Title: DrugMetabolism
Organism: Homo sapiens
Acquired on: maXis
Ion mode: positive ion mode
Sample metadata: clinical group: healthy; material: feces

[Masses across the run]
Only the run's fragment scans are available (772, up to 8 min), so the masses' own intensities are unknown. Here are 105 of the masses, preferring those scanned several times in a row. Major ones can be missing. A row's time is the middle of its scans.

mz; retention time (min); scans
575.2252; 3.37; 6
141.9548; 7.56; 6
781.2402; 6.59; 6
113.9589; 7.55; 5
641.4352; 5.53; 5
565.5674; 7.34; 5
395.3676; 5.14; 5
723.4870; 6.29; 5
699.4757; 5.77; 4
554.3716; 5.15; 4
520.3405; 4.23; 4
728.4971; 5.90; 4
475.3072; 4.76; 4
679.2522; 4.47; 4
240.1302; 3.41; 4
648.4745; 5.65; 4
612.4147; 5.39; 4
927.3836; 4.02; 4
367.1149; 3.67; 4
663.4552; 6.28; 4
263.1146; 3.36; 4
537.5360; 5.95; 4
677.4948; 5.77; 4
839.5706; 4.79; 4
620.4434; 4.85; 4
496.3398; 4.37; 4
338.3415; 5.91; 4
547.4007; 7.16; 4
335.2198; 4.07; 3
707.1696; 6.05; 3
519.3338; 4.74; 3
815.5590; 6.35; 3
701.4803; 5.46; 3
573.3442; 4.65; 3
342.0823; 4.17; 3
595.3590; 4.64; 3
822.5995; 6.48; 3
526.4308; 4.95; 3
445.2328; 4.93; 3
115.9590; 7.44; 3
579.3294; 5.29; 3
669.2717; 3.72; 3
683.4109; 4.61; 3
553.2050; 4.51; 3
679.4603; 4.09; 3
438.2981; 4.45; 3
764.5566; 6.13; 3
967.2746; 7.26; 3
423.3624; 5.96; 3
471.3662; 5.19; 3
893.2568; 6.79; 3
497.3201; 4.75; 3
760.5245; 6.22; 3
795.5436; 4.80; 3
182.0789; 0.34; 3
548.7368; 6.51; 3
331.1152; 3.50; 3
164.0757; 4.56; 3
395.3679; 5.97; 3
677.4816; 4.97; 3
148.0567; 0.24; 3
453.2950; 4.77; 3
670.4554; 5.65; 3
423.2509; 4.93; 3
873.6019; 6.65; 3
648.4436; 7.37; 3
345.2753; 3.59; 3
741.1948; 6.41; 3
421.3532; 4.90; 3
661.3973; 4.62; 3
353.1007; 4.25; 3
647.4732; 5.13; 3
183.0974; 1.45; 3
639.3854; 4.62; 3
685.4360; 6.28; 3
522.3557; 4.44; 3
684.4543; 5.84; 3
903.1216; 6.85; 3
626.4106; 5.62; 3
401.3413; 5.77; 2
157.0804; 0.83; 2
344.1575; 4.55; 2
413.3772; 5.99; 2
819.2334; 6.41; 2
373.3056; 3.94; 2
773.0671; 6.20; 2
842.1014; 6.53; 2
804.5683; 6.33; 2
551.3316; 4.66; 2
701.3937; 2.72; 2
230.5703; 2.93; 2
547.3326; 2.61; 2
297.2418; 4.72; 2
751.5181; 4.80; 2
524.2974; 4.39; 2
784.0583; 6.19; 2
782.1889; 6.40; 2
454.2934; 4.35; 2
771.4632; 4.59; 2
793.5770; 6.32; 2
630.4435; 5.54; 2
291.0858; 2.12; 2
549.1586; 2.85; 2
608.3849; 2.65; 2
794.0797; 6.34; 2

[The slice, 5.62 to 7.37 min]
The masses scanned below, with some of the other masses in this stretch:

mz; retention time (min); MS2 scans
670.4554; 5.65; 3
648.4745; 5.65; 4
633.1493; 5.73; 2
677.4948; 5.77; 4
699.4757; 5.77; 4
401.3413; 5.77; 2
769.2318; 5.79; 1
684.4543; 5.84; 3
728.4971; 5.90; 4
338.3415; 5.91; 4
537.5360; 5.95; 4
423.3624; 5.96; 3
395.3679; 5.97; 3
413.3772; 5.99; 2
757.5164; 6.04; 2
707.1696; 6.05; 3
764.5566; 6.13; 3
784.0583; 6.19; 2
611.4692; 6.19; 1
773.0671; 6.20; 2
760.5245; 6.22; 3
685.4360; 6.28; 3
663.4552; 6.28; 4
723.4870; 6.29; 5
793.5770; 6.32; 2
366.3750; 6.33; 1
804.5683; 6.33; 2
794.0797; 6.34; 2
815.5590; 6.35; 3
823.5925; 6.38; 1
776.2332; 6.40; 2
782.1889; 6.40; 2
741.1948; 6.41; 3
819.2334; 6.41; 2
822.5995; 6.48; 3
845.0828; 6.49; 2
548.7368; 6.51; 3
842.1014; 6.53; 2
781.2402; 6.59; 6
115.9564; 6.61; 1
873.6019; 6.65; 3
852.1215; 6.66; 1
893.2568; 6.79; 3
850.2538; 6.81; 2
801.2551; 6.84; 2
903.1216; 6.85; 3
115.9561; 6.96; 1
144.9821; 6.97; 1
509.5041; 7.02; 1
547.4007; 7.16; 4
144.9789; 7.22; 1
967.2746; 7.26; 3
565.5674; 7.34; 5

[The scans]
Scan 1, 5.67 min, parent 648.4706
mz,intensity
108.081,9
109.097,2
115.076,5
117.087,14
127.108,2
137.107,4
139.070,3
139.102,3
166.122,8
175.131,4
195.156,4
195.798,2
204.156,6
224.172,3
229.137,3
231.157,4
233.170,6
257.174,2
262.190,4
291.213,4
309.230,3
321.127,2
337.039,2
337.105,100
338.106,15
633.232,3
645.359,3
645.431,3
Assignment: Low-mass fragments fit 115.076 C6H11O2+, 108.081 C7H10N+.

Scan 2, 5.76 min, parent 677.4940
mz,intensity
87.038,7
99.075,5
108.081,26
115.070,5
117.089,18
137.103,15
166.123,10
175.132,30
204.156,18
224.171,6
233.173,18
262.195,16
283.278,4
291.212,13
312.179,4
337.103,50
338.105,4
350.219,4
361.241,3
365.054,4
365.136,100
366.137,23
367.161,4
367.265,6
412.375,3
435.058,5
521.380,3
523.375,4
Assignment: Low-mass fragments fit 166.123 C10H16NO+, 108.081 C7H10N+.

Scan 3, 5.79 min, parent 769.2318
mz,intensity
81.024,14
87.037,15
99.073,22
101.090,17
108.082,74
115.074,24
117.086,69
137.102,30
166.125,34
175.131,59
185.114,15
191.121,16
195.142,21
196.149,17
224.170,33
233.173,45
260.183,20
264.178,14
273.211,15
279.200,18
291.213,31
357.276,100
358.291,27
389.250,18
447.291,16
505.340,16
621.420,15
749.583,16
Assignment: Low-mass fragments fit 108.082 C7H10N+.

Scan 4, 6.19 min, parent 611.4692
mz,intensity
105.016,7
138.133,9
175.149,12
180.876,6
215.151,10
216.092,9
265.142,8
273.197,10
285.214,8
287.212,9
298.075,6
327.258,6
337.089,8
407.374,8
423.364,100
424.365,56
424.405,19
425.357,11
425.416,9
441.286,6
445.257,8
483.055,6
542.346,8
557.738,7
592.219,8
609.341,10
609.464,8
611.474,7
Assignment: Ion C39H63O5+, likely [M+H]+ of C39H62O5; structure open. A better scan would help confirm this. (p = 0.81).
Peaks:
- m/z 175.149 C13H19+
- m/z 265.142 C15H21O4+
- m/z 423.364 C30H47O+
- m/z 425.357 C26H49O4+
- m/z 425.416 C31H53+

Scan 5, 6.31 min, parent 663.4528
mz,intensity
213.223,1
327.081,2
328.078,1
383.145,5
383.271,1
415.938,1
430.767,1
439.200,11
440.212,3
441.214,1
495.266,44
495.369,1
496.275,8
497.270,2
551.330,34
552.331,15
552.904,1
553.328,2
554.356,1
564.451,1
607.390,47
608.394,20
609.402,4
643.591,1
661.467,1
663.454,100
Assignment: C42H63O4P, seen as [M+H]+. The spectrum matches Tris(2,4-di-tert-butylphenyl)phosphate, CC(C)(C)c1ccc(OP(=O)(Oc2ccc(C(C)(C)C)cc2C(C)(C)C)Oc2ccc(C(C)(C)C)cc2C(C)(C)C)c(C(C)(C)C)c1 (MSI level 2).
Peaks:
- m/z 439.200 C26H32O4P+
- m/z 495.266 C30H40O4P+
- m/z 551.330 C34H48O4P+
- m/z 607.390 C38H56O4P+ loss of C4H8
- m/z 609.402 C38H58O4P+ loss of C4H6
- m/z 663.454 precursor

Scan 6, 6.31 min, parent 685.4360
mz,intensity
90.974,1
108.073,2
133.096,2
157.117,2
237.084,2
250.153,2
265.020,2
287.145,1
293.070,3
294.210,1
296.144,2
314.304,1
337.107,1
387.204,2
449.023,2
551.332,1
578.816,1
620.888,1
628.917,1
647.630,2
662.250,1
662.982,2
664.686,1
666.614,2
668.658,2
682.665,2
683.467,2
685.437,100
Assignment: Appears at about the same time as scan 5, and the two masses fit one molecule, C42H63O4P, as [M+H]+ there and [M+Na]+ here. So this ion is probably C42H63NaO4P+.

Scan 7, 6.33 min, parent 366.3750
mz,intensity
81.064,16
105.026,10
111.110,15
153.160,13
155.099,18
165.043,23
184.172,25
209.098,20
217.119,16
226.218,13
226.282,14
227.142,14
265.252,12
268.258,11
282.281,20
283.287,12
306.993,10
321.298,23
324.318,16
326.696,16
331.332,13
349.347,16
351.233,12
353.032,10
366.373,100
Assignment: Composition C24H48NO+; not identified further. A better scan would help confirm this.

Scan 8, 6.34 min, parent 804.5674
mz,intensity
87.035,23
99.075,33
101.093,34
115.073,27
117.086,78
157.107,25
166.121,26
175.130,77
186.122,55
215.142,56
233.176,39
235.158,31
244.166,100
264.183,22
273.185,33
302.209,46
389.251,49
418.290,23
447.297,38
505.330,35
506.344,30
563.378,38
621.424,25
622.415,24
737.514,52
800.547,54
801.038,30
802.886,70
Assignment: Best ion formula, uncertain: C45H79N3O7P+. This ion alone may not settle the call. (p = 0.57).
Peaks:
- m/z 166.121 C10H16NO+
- m/z 186.122 C8H16N3O2+
- m/z 215.142 C15H19O+
- m/z 273.185 C18H25O2+
- m/z 621.424 C36H62O6P+
- m/z 622.415 C35H61NO6P+
- m/z 737.514 C41H74N2O7P+ loss of C4H5N

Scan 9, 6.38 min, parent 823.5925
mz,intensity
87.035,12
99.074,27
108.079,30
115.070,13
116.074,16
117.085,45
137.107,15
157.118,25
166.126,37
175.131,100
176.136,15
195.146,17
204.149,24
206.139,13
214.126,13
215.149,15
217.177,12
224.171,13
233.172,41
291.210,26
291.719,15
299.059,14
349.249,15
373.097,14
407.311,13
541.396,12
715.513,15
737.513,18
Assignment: A weak lead: PC 38:6, C46H80NO8P, [M+NH4]+. This ion alone may not settle the call. (p = 0.67).
Peaks:
- m/z 108.079 C7H10N+
- m/z 175.131 C9H19O3+
- m/z 206.139 C9H20NO4+
- m/z 217.177 C12H25O3+
- m/z 233.172 C12H25O4+

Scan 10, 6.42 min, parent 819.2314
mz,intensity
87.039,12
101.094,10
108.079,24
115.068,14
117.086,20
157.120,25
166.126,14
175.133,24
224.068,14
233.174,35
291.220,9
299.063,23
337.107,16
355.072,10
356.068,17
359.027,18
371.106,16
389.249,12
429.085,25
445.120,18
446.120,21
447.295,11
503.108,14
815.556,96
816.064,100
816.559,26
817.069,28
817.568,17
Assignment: Reads as siloxane background ion. A better scan would help confirm this. (p = 0.93)

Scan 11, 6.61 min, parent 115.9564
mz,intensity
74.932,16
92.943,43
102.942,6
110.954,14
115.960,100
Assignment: Reads as inorganic or metal-containing ion. (p = 0.80)

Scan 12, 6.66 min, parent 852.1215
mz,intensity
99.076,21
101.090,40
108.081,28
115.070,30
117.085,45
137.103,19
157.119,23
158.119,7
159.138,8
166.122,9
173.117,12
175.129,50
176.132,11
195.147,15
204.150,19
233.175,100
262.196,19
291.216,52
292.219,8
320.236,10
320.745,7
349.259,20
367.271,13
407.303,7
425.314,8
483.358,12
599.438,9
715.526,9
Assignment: Low-mass fragments fit 158.119 C8H16NO2+, 108.081 C7H10N+.

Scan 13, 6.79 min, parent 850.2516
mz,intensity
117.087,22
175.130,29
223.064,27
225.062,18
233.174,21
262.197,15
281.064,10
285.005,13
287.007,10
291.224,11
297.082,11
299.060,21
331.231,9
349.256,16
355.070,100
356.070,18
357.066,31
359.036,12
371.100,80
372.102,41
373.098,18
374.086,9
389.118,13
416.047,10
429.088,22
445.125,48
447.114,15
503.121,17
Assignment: Reads as siloxane background ion. A better scan would help confirm this. (p = 0.93)

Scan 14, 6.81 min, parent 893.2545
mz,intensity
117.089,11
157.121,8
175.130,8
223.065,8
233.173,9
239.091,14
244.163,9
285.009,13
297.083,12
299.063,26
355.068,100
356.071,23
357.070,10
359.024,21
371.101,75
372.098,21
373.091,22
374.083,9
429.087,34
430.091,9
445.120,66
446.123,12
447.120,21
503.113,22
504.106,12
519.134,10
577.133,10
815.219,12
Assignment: Reads as siloxane background ion. A better scan would help confirm this. (p = 0.93)

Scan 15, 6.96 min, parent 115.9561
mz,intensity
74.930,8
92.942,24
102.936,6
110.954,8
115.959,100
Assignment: Reads as inorganic or metal-containing ion. (p = 0.80)

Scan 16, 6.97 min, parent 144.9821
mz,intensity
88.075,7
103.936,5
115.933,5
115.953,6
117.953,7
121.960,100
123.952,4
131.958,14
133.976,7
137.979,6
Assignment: Reads as inorganic or metal-containing ion. (p = 0.80)

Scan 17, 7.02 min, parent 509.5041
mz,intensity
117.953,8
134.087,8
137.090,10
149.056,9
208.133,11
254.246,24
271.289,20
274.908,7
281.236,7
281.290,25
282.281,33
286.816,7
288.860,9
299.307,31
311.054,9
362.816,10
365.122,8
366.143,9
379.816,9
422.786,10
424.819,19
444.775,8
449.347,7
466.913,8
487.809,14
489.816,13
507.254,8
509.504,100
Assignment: Composition C32H65N2O2+; not identified further. A better scan would help confirm this.

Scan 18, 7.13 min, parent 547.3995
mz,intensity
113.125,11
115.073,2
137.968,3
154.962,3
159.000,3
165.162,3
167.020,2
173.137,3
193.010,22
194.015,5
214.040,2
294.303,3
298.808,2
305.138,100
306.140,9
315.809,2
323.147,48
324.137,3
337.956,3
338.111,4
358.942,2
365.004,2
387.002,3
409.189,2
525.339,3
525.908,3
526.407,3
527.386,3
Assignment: Tentatively Tris(2-ethylhexyl)trimellitate, CCCCC(CC)COC(=O)c1ccc(C(=O)OCC(CC)CCCC)c(C(=O)OCC(CC)CCCC)c1 or a related isomer (C33H54O6, [M+H]+). A better scan would help confirm this. (p = 0.52).
Peaks:
- m/z 305.138 C17H21O5+
- m/z 323.147 C17H23O6+
Possible structures for C33H54O6 [M+H]+ (probability):
- Tris(2-ethylhexyl)trimellitate, CCCCC(CC)COC(=O)c1ccc(C(=O)OCC(CC)CCCC)c(C(=O)OCC(CC)CCCC)c1 41%
- trioctyl benzene-1,2,4-tricarboxylate, CCCCCCCCOC(=O)c1ccc(C(=O)OCCCCCCCC)c(C(=O)OCCCCCCCC)c1 19%
- tris(2-methylheptyl) benzene-1,2,4-tricarboxylate, CCCCCC(C)COC(=O)c1ccc(C(=O)OCC(C)CCCCC)c(C(=O)OCC(C)CCCCC)c1 6%
- trioctan-2-yl benzene-1,2,4-tricarboxylate, CCCCCCC(C)OC(=O)c1ccc(C(=O)OC(C)CCCCCC)c(C(=O)OC(C)CCCCCC)c1 3%
- other 31%

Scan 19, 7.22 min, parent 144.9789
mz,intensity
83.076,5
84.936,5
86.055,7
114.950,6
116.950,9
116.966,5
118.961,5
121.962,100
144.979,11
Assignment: Reads as inorganic or metal-containing ion. A better scan would help confirm this. (p = 0.75)

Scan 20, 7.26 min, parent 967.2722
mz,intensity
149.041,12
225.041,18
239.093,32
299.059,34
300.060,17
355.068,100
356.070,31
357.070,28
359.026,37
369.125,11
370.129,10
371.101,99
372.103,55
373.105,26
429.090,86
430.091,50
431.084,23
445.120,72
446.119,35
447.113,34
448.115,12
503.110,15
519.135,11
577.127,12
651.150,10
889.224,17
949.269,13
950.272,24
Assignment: Reads as siloxane background ion. (p = 0.95)

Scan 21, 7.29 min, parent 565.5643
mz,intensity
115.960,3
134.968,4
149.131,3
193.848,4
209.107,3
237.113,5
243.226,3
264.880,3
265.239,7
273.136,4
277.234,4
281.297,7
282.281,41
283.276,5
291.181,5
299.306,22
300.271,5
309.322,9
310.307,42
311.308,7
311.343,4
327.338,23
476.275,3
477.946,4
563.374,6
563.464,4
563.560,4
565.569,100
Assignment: Tentatively N-[2-(hexadecanoylamino)ethyl]octadecanamide, CCCCCCCCCCCCCCCCCC(=O)NCCNC(=O)CCCCCCCCCCCCCCC or a related isomer (C36H72N2O2, [M+H]+). (p = 0.68).
Peaks:
- m/z 149.131 C11H17+
- m/z 281.297 C18H37N2+
- m/z 283.276 C17H35N2O+
- m/z 299.306 C18H39N2O+
- m/z 309.322 C20H41N2+
- m/z 310.307 C20H40NO+
- m/z 311.343 C20H43N2+
- m/z 327.338 C20H43N2O+
- m/z 565.569 precursor

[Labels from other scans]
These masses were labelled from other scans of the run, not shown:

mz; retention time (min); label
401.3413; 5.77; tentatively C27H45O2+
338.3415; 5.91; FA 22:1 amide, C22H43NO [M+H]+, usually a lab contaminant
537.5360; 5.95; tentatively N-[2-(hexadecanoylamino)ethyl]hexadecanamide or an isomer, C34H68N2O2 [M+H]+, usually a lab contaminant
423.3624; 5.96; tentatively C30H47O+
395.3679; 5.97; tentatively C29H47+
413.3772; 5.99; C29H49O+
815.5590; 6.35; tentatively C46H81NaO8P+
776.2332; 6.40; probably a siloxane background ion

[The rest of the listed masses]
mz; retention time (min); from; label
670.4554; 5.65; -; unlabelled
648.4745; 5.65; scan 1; unlabelled
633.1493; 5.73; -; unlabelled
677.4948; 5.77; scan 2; unlabelled
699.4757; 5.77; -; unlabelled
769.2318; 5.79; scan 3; unlabelled
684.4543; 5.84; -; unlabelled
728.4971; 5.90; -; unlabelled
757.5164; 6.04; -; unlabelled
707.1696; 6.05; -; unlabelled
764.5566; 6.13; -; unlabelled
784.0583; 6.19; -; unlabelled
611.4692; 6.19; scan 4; probably C39H62O5 [M+H]+
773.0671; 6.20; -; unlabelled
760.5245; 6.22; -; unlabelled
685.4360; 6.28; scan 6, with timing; probably [M+Na]+ of the molecule that gives 663.4552 (putatively Tris(2,4-di-tert-butylphenyl)phosphate), usually a lab contaminant
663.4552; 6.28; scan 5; putatively Tris(2,4-di-tert-butylphenyl)phosphate, C42H63O4P [M+H]+, usually a lab contaminant
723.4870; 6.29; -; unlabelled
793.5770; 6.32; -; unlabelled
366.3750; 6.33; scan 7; probably C24H48NO+
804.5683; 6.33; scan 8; tentatively C45H79N3O7P+
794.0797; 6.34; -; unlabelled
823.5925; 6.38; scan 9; tentatively PC 38:6, C46H80NO8P [M+NH4]+
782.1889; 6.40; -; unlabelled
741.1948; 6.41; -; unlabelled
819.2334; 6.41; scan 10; probably a siloxane background ion
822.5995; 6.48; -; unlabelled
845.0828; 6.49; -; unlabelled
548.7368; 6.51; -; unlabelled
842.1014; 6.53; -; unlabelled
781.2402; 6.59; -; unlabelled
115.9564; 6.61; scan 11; probably an inorganic or metal-containing ion
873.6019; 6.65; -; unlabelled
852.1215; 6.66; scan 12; unlabelled
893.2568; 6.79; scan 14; probably a siloxane background ion
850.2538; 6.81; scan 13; probably a siloxane background ion
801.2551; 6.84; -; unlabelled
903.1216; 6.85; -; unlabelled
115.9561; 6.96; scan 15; probably an inorganic or metal-containing ion
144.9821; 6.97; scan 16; probably an inorganic or metal-containing ion
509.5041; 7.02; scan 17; probably C32H65N2O2+
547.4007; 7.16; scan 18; tentatively Tris(2-ethylhexyl)trimellitate or an isomer, C33H54O6 [M+H]+, usually a lab contaminant
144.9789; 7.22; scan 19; probably an inorganic or metal-containing ion
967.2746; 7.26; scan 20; probably a siloxane background ion
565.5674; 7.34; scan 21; tentatively N-[2-(hexadecanoylamino)ethyl]octadecanamide or an isomer, C36H72N2O2 [M+H]+, usually a lab contaminant

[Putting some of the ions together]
- At 6.28 min, 2 masses probably come from one molecule, putatively Tris(2,4-di-tert-butylphenyl)phosphate (C42H63O4P), usually a lab contaminant: 663.4552 [M+H]+ and 685.4360 [M+Na]+.